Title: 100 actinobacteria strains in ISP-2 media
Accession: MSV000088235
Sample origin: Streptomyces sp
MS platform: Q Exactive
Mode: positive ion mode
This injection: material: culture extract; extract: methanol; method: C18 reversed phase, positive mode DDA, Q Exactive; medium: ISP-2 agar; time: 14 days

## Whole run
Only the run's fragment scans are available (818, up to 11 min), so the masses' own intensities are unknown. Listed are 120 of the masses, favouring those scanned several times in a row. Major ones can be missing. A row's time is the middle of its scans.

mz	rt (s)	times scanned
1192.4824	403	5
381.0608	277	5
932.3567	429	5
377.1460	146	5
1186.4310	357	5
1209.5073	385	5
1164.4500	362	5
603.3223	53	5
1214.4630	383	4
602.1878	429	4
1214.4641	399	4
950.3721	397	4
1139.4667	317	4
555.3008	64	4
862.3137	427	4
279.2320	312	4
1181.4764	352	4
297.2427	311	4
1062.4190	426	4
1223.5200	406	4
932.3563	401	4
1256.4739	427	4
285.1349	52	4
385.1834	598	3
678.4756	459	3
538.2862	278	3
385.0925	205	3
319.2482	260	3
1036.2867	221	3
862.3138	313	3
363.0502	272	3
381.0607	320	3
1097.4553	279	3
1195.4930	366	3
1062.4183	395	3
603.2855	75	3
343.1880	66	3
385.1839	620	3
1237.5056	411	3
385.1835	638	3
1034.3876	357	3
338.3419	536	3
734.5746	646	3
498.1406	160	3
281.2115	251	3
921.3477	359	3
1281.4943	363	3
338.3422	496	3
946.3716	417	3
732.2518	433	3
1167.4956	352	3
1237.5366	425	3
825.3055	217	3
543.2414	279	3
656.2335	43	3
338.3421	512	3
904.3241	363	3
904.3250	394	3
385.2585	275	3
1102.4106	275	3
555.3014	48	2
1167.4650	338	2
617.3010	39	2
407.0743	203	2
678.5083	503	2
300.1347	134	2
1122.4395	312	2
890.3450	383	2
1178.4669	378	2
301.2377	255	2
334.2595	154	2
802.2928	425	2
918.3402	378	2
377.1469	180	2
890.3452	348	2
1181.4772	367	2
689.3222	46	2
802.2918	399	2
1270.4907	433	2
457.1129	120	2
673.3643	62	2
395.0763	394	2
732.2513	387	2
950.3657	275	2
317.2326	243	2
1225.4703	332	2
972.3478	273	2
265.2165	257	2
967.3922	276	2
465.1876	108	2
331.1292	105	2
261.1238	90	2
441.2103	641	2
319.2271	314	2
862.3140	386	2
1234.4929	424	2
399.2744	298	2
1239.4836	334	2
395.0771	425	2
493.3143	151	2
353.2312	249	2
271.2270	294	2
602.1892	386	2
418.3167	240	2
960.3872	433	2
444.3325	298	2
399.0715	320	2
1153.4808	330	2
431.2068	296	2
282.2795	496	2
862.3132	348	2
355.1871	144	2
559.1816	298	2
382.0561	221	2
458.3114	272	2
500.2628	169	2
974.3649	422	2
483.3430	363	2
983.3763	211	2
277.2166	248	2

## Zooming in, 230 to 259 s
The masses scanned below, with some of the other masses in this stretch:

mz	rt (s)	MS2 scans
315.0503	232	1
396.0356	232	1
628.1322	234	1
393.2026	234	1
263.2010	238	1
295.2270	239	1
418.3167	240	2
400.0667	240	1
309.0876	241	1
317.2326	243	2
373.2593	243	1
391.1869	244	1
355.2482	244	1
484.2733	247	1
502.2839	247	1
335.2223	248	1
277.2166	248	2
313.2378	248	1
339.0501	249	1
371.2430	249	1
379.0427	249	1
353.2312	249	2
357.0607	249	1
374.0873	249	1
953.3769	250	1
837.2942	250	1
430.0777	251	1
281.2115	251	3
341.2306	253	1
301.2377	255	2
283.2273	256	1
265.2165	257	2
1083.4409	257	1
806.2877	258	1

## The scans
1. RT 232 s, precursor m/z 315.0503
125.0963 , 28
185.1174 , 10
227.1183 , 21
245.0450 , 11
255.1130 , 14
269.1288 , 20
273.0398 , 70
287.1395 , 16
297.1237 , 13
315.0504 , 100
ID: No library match. No confident formula. Neutral losses: C2H2O to 273.0398.

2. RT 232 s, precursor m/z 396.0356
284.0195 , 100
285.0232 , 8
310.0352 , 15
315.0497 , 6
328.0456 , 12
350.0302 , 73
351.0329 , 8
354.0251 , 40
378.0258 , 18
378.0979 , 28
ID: Formula C16H15BrFN3O3 ([M+H]+), rings plus double bonds: 10. No structure assigned.
Fragment ions:
m/z 284.0195 C11H12BrFN3+ (loss of C5H4O3)
m/z 310.0352 C13H14BrFN3+ (loss of C3H2O3)
m/z 315.0497 C16H16BrN2+ (loss of FNO3)
m/z 350.0302 C15H14BrFN3O+ (loss of CH2O2)
m/z 354.0251 C14H14BrFN3O2+ (loss of C2H2O)
m/z 378.0258 C16H14BrFN3O2+ (loss of H2O)

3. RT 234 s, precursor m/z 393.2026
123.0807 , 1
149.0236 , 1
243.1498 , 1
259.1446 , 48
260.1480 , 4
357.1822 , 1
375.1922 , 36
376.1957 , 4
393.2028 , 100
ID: Likely formula C20H28N2O6 ([M+H]+, ion C20H29N2O6+). Estimated probability 0.98. Class: Diazanaphthalenes.
Possible structures for C20H28N2O6 [M+H]+ (probability):
Hunanamycin A, Cc1cc2c3c(c1C)C(C)(C)CCn3c(=O)c(=O)n2CC(O)C(O)C(O)CO: 0.49
Cc1cc2nc(OCC(O)C(O)C(O)CO)c(=O)n3c2c(c1C)C(C)(C)CC3: 0.17
not listed: 0.34
Fragment ions:
m/z 259.1446 C15H19N2O2+ (loss of C5H10O4)
m/z 375.1922 C20H27N2O5+ (loss of H2O)
m/z 393.2028 precursor

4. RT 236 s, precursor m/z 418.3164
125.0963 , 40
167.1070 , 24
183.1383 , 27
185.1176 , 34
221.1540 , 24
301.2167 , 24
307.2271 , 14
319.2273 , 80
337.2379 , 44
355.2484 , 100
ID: Likely formula C22H40O6 ([M+NH4]+, ion C22H44NO6+). Estimated probability 0.95.
Fragment ions:
m/z 125.0963 C8H13O+
m/z 167.1070 C10H15O2+
m/z 183.1383 C11H19O2+
m/z 185.1176 C10H17O3+
m/z 221.1540 C14H21O2+
m/z 301.2167 C20H29O2+
m/z 307.2271 C19H31O3+
m/z 319.2273 C20H31O3+
m/z 337.2379 C20H33O4+
m/z 355.2484 C20H35O5+

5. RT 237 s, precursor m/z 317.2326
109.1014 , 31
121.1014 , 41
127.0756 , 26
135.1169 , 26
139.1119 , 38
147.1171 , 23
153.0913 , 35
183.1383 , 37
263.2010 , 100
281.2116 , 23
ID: Likely formula C17H32O5 ([M+H]+, ion C17H33O5+). Estimated probability 0.95.
Fragment ions:
m/z 109.1014 C8H13+
m/z 121.1014 C9H13+
m/z 127.0756 C7H11O2+ (loss of C10H22O3)
m/z 135.1169 C10H15+
m/z 139.1119 C9H15O+ (loss of C8H18O4)
m/z 147.1171 C11H15+
m/z 153.0913 C9H13O2+
m/z 183.1383 C11H19O2+ (loss of C6H14O3)
m/z 263.2010 C17H27O2+ (loss of 3 H2O)
m/z 281.2116 C17H29O3+ (loss of 2 H2O)

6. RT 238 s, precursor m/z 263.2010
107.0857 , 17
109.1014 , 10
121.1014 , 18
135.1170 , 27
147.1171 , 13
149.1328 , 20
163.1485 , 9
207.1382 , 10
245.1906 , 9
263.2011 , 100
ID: Ion formula C17H27O2+; adduct and structure open. Estimated probability 1.00.
Fragment ions:
m/z 107.0857 C8H11+ (loss of C9H16O2)
m/z 109.1014 C8H13+ (loss of C9H14O2)
m/z 121.1014 C9H13+ (loss of C8H14O2)
m/z 135.1170 C10H15+ (loss of C7H12O2)
m/z 147.1171 C11H15+ (loss of C6H12O2)
m/z 149.1328 C11H17+ (loss of C6H10O2)
m/z 163.1485 C12H19+ (loss of C5H8O2)
m/z 207.1382 C13H19O2+ (loss of C4H8)
m/z 245.1906 C17H25O+ (loss of H2O)
m/z 263.2011 precursor

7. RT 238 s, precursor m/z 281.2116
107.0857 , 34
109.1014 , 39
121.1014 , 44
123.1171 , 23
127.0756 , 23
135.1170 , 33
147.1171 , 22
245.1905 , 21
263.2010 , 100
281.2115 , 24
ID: Ion formula C17H29O3+; adduct and structure open. Estimated probability 0.99.
Fragment ions:
m/z 107.0857 C8H11+ (loss of C9H18O3)
m/z 109.1014 C8H13+ (loss of C9H16O3)
m/z 121.1014 C9H13+ (loss of C8H16O3)
m/z 123.1171 C9H15+ (loss of C8H14O3)
m/z 127.0756 C7H11O2+ (loss of C10H18O)
m/z 135.1170 C10H15+ (loss of C7H14O3)
m/z 147.1171 C11H15+ (loss of C6H14O3)
m/z 245.1905 C17H25O+ (loss of 2 H2O)
m/z 263.2010 C17H27O2+ (loss of H2O)
m/z 281.2115 precursor

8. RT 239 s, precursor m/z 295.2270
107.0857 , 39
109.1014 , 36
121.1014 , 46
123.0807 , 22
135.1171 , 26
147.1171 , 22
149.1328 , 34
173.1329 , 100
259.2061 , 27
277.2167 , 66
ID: Ion formula C18H31O3+; adduct and structure open. Estimated probability 1.00.
Fragment ions:
m/z 107.0857 C8H11+ (loss of C10H20O3)
m/z 109.1014 C8H13+ (loss of C10H18O3)
m/z 121.1014 C9H13+ (loss of C9H18O3)
m/z 123.0807 C8H11O+ (loss of C10H20O2)
m/z 135.1171 C10H15+ (loss of C8H16O3)
m/z 147.1171 C11H15+ (loss of C7H16O3)
m/z 149.1328 C11H17+ (loss of C7H14O3)
m/z 259.2061 C18H27O+ (loss of 2 H2O)
m/z 277.2167 C18H29O2+ (loss of H2O)

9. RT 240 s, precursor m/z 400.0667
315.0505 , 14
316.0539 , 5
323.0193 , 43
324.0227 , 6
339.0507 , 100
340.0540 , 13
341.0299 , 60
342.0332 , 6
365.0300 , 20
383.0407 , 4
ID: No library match. Candidate ion formulas, none certain: C17H14ClF3N3O3+ 0.52; C11H20N3O9P2+ 0.36. Assuming C17H14ClF3N3O3+: fragment formulas: 365.0300 C17H9ClF3N2O2+, 341.0299 C15H9ClF3N2O2+, 339.0507 C16H11ClF3N2O+, 323.0193 C15H7ClF3N2O+. Neutral losses: H2O + NH3 to 365.0300.

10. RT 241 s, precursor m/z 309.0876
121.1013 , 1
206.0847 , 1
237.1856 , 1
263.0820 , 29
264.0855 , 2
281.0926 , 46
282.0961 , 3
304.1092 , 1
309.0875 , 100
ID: [M+H]+ of C17H12N2O4, probably Flazin, O=C(O)c1cc2c([nH]c3ccccc32)c(-c2ccc(CO)o2)n1. Estimated probability 0.76.
Possible structures for C17H12N2O4 [M+H]+ (probability):
Flazin, O=C(O)c1cc2c([nH]c3ccccc32)c(-c2ccc(CO)o2)n1: 0.76
not listed: 0.24
Fragment ions:
m/z 263.0820 C16H11N2O2+ (loss of CH2O2)
m/z 281.0926 C16H13N2O3+ (loss of CO)
m/z 309.0875 precursor

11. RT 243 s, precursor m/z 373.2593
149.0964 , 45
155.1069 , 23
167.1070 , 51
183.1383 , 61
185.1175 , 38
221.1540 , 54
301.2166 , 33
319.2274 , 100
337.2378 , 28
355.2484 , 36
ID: Likely formula C20H36O6 ([M+H]+, ion C20H37O6+). Estimated probability 0.85.
Fragment ions:
m/z 149.0964 C10H13O+
m/z 155.1069 C9H15O2+
m/z 167.1070 C10H15O2+
m/z 183.1383 C11H19O2+ (loss of C9H18O4)
m/z 185.1175 C10H17O3+ (loss of C10H20O3)
m/z 301.2166 C20H29O2+
m/z 319.2274 C20H31O3+ (loss of 3 H2O)
m/z 337.2378 C20H33O4+ (loss of 2 H2O)
m/z 355.2484 C20H35O5+ (loss of H2O)

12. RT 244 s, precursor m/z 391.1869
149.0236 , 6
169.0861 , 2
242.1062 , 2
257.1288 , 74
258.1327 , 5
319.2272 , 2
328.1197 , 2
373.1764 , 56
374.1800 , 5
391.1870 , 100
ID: Likely formula C20H26N2O6 ([M+H]+, ion C20H27N2O6+). Estimated probability 0.74.
Fragment ions:
m/z 149.0236 C8H5O3+
m/z 257.1288 C15H17N2O2+ (loss of C5H10O4)
m/z 373.1764 C20H25N2O5+ (loss of H2O)
m/z 391.1870 precursor

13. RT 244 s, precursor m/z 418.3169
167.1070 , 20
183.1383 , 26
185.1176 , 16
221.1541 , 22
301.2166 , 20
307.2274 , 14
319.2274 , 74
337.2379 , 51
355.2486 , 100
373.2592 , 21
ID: Likely formula C22H40O6 ([M+NH4]+, ion C22H44NO6+). Estimated probability 0.96.
Fragment ions:
m/z 167.1070 C10H15O2+
m/z 183.1383 C11H19O2+
m/z 185.1176 C10H17O3+
m/z 221.1541 C14H21O2+
m/z 301.2166 C20H29O2+
m/z 307.2274 C19H31O3+
m/z 319.2274 C20H31O3+
m/z 337.2379 C20H33O4+
m/z 355.2486 C20H35O5+
m/z 373.2592 C20H37O6+ (loss of C2H7N)

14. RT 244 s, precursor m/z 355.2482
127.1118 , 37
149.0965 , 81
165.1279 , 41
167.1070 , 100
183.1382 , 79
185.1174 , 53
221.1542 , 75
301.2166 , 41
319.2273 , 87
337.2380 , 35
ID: Appears at about the same time as scan 11, and together they fit one molecule, C20H36O6, as [M+H]+ there and [M+H-H2O]+ here. That would make the ion C20H35O5+.
Fragment ions:
m/z 127.1118 C8H15O+
m/z 149.0965 C10H13O+
m/z 165.1279 C11H17O+ (loss of C9H18O4)
m/z 167.1070 C10H15O2+ (loss of C10H20O3)
m/z 183.1382 C11H19O2+ (loss of C9H16O3)
m/z 185.1174 C10H17O3+ (loss of C10H18O2)
m/z 221.1542 C14H21O2+ (loss of C6H14O3)
m/z 301.2166 C20H29O2+ (loss of 3 H2O)
m/z 319.2273 C20H31O3+ (loss of 2 H2O)
m/z 337.2380 C20H33O4+ (loss of H2O)

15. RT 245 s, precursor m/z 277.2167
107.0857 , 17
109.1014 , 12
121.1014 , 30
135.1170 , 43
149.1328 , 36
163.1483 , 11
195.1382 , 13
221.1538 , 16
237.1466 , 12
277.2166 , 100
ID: Ion formula C18H29O2+; adduct and structure open. Estimated probability 1.00.
Fragment ions:
m/z 107.0857 C8H11+ (loss of C10H18O2)
m/z 109.1014 C8H13+ (loss of C10H16O2)
m/z 121.1014 C9H13+ (loss of C9H16O2)
m/z 135.1170 C10H15+ (loss of C8H14O2)
m/z 149.1328 C11H17+ (loss of C7H12O2)
m/z 163.1483 C12H19+ (loss of C6H10O2)
m/z 195.1382 C12H19O2+ (loss of C6H10)
m/z 221.1538 C14H21O2+ (loss of C4H8)
m/z 277.2166 precursor

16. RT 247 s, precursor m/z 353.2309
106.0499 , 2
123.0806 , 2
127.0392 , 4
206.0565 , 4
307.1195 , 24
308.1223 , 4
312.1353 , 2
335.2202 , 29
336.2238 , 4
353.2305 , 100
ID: Ion formula probably C20H33O5+. A better scan would help confirm this.

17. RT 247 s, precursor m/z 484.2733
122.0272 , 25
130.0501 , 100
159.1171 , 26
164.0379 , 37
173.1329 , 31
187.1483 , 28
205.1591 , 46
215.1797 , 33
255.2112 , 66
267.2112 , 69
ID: Ion formula probably C25H42NO6S+. Estimated probability 0.58.
Possible structures for C25H41NO6S [M+H]+ (probability):
C=CC(C)=CCC1C2(C)CCCC(C)(CO)C2CC(O)C1(O)CSCC(NC(C)=O)C(=O)O: 0.14
2-Hydroxylcyslabdan A, C=CC(C)=CCC1C2(C)CC(O)CC(C)(C)C2CC(O)C1(O)CSCC(NC(C)=O)C(=O)O: 0.06
not listed: 0.80
Fragment ions:
m/z 122.0272 C3H8NO2S+
m/z 130.0501 C5H8NO3+
m/z 159.1171 C12H15+
m/z 164.0379 C5H10NO3S+
m/z 173.1329 C13H17+
m/z 187.1483 C14H19+
m/z 205.1591 C14H21O+
m/z 215.1797 C16H23+
m/z 255.2112 C19H27+
m/z 267.2112 C20H27+

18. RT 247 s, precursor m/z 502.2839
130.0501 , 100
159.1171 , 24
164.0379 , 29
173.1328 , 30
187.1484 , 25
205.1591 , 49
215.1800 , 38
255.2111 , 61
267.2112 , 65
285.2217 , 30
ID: Ion formula probably C25H44NO7S+. Estimated probability 0.60.
Fragment ions:
m/z 130.0501 C5H8NO3+
m/z 159.1171 C12H15+
m/z 164.0379 C5H10NO3S+
m/z 173.1328 C13H17+
m/z 187.1484 C14H19+
m/z 205.1591 C14H21O+
m/z 215.1800 C16H23+
m/z 255.2111 C19H27+
m/z 267.2112 C20H27+
m/z 285.2217 C20H29O+

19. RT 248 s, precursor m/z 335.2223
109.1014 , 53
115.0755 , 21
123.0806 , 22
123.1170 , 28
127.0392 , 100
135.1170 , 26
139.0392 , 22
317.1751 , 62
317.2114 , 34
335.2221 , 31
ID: Ion formula C20H31O4+; adduct and structure open. Estimated probability 1.00.
Fragment ions:
m/z 109.1014 C8H13+
m/z 115.0755 C6H11O2+
m/z 123.0806 C8H11O+
m/z 123.1170 C9H15+
m/z 127.0392 C6H7O3+
m/z 135.1170 C10H15+
m/z 139.0392 C7H7O3+ (loss of C13H24O)
m/z 317.2114 C20H29O3+ (loss of H2O)
m/z 335.2221 precursor

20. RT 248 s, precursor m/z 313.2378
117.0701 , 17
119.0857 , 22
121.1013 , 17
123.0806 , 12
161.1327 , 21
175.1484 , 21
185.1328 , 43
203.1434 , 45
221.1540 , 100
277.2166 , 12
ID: Ion formula probably C18H33O4+. Much of the strong signal is not assigned to this ion.

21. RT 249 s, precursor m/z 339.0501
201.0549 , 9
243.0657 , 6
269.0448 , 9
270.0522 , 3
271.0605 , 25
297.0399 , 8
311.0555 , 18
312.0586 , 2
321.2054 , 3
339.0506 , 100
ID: Ion formula probably C18H11O7+. Estimated probability 0.64.
Fragment ions:
m/z 269.0448 C15H9O5+ (loss of C3H2O2)
m/z 270.0522 C15H10O5+•
m/z 297.0399 C16H9O6+ (loss of C2H2O)
m/z 311.0555 C17H11O6+ (loss of CO)
m/z 339.0506 precursor

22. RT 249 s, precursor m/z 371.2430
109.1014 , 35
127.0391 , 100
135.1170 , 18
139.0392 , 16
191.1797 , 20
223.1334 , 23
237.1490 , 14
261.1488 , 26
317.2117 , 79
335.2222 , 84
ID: Ion formula probably C20H35O6+. Estimated probability 0.84.
Fragment ions:
m/z 109.1014 C8H13+
m/z 127.0391 C6H7O3+
m/z 135.1170 C10H15+
m/z 139.0392 C7H7O3+
m/z 191.1797 C14H23+ (loss of C6H12O6)
m/z 223.1334 C13H19O3+ (loss of C7H16O3)
m/z 237.1490 C14H21O3+ (loss of C6H14O3)
m/z 317.2117 C20H29O3+ (loss of 3 H2O)
m/z 335.2222 C20H31O4+ (loss of 2 H2O)

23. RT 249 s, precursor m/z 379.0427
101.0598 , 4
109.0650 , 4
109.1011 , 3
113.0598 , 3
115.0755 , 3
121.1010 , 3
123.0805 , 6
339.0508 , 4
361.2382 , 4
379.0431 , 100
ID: Ion formula probably C18H12NaO8+. Another ion of the same compound would help confirm this.

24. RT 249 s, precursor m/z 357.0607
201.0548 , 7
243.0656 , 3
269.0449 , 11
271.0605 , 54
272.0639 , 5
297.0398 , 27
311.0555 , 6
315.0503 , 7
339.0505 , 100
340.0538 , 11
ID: Likely formula C18H12O8 ([M+H]+, ion C18H13O8+). Estimated probability 0.72.
Fragment ions:
m/z 201.0548 C12H9O3+ (loss of C6H4O5)
m/z 269.0449 C15H9O5+ (loss of C3H4O3)
m/z 271.0605 C15H11O5+ (loss of C3H2O3)
m/z 297.0398 C16H9O6+ (loss of C2H4O2)
m/z 311.0555 C17H11O6+ (loss of CH2O2)
m/z 315.0503 C16H11O7+ (loss of C2H2O)
m/z 339.0505 C18H11O7+ (loss of H2O)

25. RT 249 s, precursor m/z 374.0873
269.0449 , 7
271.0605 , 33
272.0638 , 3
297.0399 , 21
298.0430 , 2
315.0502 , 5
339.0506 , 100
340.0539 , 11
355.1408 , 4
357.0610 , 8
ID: Appears at about the same time as scan 24, and the two masses fit one molecule, C18H12O8, as [M+H]+ there and [M+NH4]+ here. That would make the ion C18H16NO8+.
Fragment ions:
m/z 269.0449 C15H9O5+ (loss of C3H7NO3)
m/z 271.0605 C15H11O5+ (loss of C3H5NO3)
m/z 297.0399 C16H9O6+ (loss of C2H7NO2)
m/z 315.0502 C16H11O7+ (loss of C2H5NO)
m/z 339.0506 C18H11O7+ (loss of H2O + NH3)
m/z 357.0610 C18H13O8+ (loss of NH3)

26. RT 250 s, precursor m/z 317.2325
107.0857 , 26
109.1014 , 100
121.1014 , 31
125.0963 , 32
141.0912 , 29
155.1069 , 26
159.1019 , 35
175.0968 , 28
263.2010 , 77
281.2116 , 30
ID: Ion formula probably C17H33O5+. Estimated probability 0.89.
Possible structures for C17H32O5 [M+H]+ (probability):
7-hydroxy-3,3,11,11-tetramethyltridecanedioic acid, CC(C)(CCCC(O)CCCC(C)(C)CC(=O)O)CC(=O)O: 0.04
3-hydroxyheptadecanedioic acid, O=C(O)CCCCCCCCCCCCCC(O)CC(=O)O: 0.03
3,7,11-trihydroxy-2,4,6,10-tetramethyltridec-8-enoic acid, CCC(O)C(C)C=CC(O)C(C)CC(C)C(O)C(C)C(=O)O: 0.03
not listed: 0.90
Fragment ions:
m/z 107.0857 C8H11+
m/z 109.1014 C8H13+
m/z 121.1014 C9H13+
m/z 125.0963 C8H13O+ (loss of C9H20O4)
m/z 141.0912 C8H13O2+ (loss of C9H20O3)
m/z 155.1069 C9H15O2+ (loss of C8H18O3)
m/z 159.1019 C8H15O3+ (loss of C9H18O2)
m/z 175.0968 C8H15O4+ (loss of C9H18O)
m/z 263.2010 C17H27O2+ (loss of 3 H2O)
m/z 281.2116 C17H29O3+ (loss of 2 H2O)

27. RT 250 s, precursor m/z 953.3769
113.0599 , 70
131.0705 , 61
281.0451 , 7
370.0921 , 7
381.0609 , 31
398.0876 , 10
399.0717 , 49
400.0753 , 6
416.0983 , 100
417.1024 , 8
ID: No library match. No confident formula. Small ions: 131.0705 C6H11O3+, 113.0599 C6H9O2+.

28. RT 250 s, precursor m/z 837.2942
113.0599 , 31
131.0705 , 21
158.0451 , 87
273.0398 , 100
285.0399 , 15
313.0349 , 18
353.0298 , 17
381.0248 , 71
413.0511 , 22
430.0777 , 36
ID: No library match. No confident formula. Small ions: 131.0705 C6H11O3+, 113.0599 C6H9O2+.

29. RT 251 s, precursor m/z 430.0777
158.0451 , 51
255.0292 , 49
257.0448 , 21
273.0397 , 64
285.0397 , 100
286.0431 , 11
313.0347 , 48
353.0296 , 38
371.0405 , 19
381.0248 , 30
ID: Likely formula C20H15NO10 ([M+H]+, ion C20H16NO10+). Estimated probability 0.91.
Fragment ions:
m/z 158.0451 C6H8NO4+
m/z 257.0448 C14H9O5+ (loss of C6H7NO5)
m/z 273.0397 C14H9O6+ (loss of C6H7NO4)
m/z 285.0397 C15H9O6+ (loss of C5H7NO4)
m/z 313.0347 C16H9O7+ (loss of C4H7NO3)
m/z 371.0405 C18H11O9+ (loss of C2H5NO)

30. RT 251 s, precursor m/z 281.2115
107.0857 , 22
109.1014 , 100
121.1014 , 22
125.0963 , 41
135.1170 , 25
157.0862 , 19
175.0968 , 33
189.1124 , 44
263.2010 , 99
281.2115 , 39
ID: Ion formula C17H29O3+; adduct and structure open. Estimated probability 0.99.
Fragment ions:
m/z 107.0857 C8H11+ (loss of C9H18O3)
m/z 109.1014 C8H13+ (loss of C9H16O3)
m/z 121.1014 C9H13+ (loss of C8H16O3)
m/z 125.0963 C8H13O+ (loss of C9H16O2)
m/z 135.1170 C10H15+ (loss of C7H14O3)
m/z 157.0862 C8H13O3+ (loss of C9H16)
m/z 263.2010 C17H27O2+ (loss of H2O)
m/z 281.2115 precursor

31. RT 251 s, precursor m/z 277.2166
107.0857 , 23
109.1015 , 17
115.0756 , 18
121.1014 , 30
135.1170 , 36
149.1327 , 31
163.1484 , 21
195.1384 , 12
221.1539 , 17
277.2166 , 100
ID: Ion formula C18H29O2+; adduct and structure open. Estimated probability 1.00.
Fragment ions:
m/z 107.0857 C8H11+ (loss of C10H18O2)
m/z 109.1015 C8H13+ (loss of C10H16O2)
m/z 115.0756 C6H11O2+ (loss of C12H18)
m/z 121.1014 C9H13+ (loss of C9H16O2)
m/z 135.1170 C10H15+ (loss of C8H14O2)
m/z 149.1327 C11H17+ (loss of C7H12O2)
m/z 163.1484 C12H19+ (loss of C6H10O2)
m/z 195.1384 C12H19O2+ (loss of C6H10)
m/z 221.1539 C14H21O2+ (loss of C4H8)
m/z 277.2166 precursor

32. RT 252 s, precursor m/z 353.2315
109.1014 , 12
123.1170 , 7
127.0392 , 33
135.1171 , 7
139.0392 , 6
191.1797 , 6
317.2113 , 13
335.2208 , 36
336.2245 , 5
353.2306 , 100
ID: Ion formula C20H33O5+; adduct and structure open. Estimated probability 1.00.
Fragment ions:
m/z 109.1014 C8H13+
m/z 123.1170 C9H15+
m/z 127.0392 C6H7O3+
m/z 135.1171 C10H15+
m/z 139.0392 C7H7O3+
m/z 191.1797 C14H23+ (loss of C6H10O5)
m/z 317.2113 C20H29O3+ (loss of 2 H2O)
m/z 335.2208 C20H31O4+ (loss of H2O)
m/z 353.2306 precursor

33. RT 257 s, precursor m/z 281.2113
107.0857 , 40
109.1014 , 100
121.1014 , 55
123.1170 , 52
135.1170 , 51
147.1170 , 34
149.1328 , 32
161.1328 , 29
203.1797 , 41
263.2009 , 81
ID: Ion formula C17H29O3+; adduct and structure open. Estimated probability 0.99.
Fragment ions:
m/z 107.0857 C8H11+ (loss of C9H18O3)
m/z 109.1014 C8H13+ (loss of C9H16O3)
m/z 121.1014 C9H13+ (loss of C8H16O3)
m/z 123.1170 C9H15+ (loss of C8H14O3)
m/z 135.1170 C10H15+ (loss of C7H14O3)
m/z 147.1170 C11H15+ (loss of C6H14O3)
m/z 149.1328 C11H17+ (loss of C6H12O3)
m/z 161.1328 C12H17+ (loss of C5H12O3)
m/z 203.1797 C15H23+ (loss of C2H6O3)
m/z 263.2009 C17H27O2+ (loss of H2O)

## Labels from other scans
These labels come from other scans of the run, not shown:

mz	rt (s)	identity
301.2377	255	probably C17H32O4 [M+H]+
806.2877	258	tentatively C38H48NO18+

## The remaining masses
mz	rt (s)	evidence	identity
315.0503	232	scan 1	unassigned
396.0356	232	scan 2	probably C16H15BrFN3O3 [M+H]+
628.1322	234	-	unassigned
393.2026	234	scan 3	probably C20H28N2O6 [M+H]+
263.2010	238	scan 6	C17H27O2+
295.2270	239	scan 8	C18H31O3+
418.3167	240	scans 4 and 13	probably C22H40O6 [M+NH4]+
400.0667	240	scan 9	unassigned
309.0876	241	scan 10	likely Flazin, C17H12N2O4 [M+H]+
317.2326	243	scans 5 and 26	probably C17H32O5 [M+H]+
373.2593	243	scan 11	probably C20H36O6 [M+H]+
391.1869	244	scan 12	probably C20H26N2O6 [M+H]+
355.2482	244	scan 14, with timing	probably [M+H-H2O]+ of the molecule that gives 373.2593 (C20H36O6)
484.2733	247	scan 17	tentatively C25H42NO6S+
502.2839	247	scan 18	tentatively C25H44NO7S+
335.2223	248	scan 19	C20H31O4+
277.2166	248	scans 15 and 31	C18H29O2+
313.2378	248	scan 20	tentatively C18H33O4+ (the spectrum may be mixed)
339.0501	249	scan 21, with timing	probably [M+H-H2O]+ of the molecule that gives 357.0607 (C18H12O8)
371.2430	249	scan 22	tentatively C20H35O6+
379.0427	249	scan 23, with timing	probably [M+Na]+ of the molecule that gives 357.0607 (C18H12O8)
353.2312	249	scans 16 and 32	tentatively C20H33O5+
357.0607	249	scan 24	probably C18H12O8 [M+H]+
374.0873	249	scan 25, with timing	probably [M+NH4]+ of the molecule that gives 357.0607 (C18H12O8)
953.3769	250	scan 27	unassigned
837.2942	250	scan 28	unassigned
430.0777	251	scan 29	probably C20H15NO10 [M+H]+
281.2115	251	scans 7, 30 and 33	C17H29O3+
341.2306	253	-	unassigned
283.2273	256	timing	probably [M+H-H2O]+ of the molecule that gives 301.2377 (C17H32O4)
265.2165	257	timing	probably [M+H-2H2O]+ of the molecule that gives 301.2377 (C17H32O4)
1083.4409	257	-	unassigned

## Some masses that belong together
- At 243 s, 2 masses probably come from one molecule, C20H36O6: 373.2593 [M+H]+ and 355.2482 [M+H-H2O]+.
- At 249 s, 4 masses probably come from one molecule, C18H12O8: 357.0607 [M+H]+, 379.0427 [M+Na]+, 374.0873 [M+NH4]+ and 339.0501 [M+H-H2O]+.
- At 255 s, 3 masses probably come from one molecule, C17H32O4: 301.2377 [M+H]+, 283.2273 [M+H-H2O]+ and 265.2165 [M+H-2H2O]+.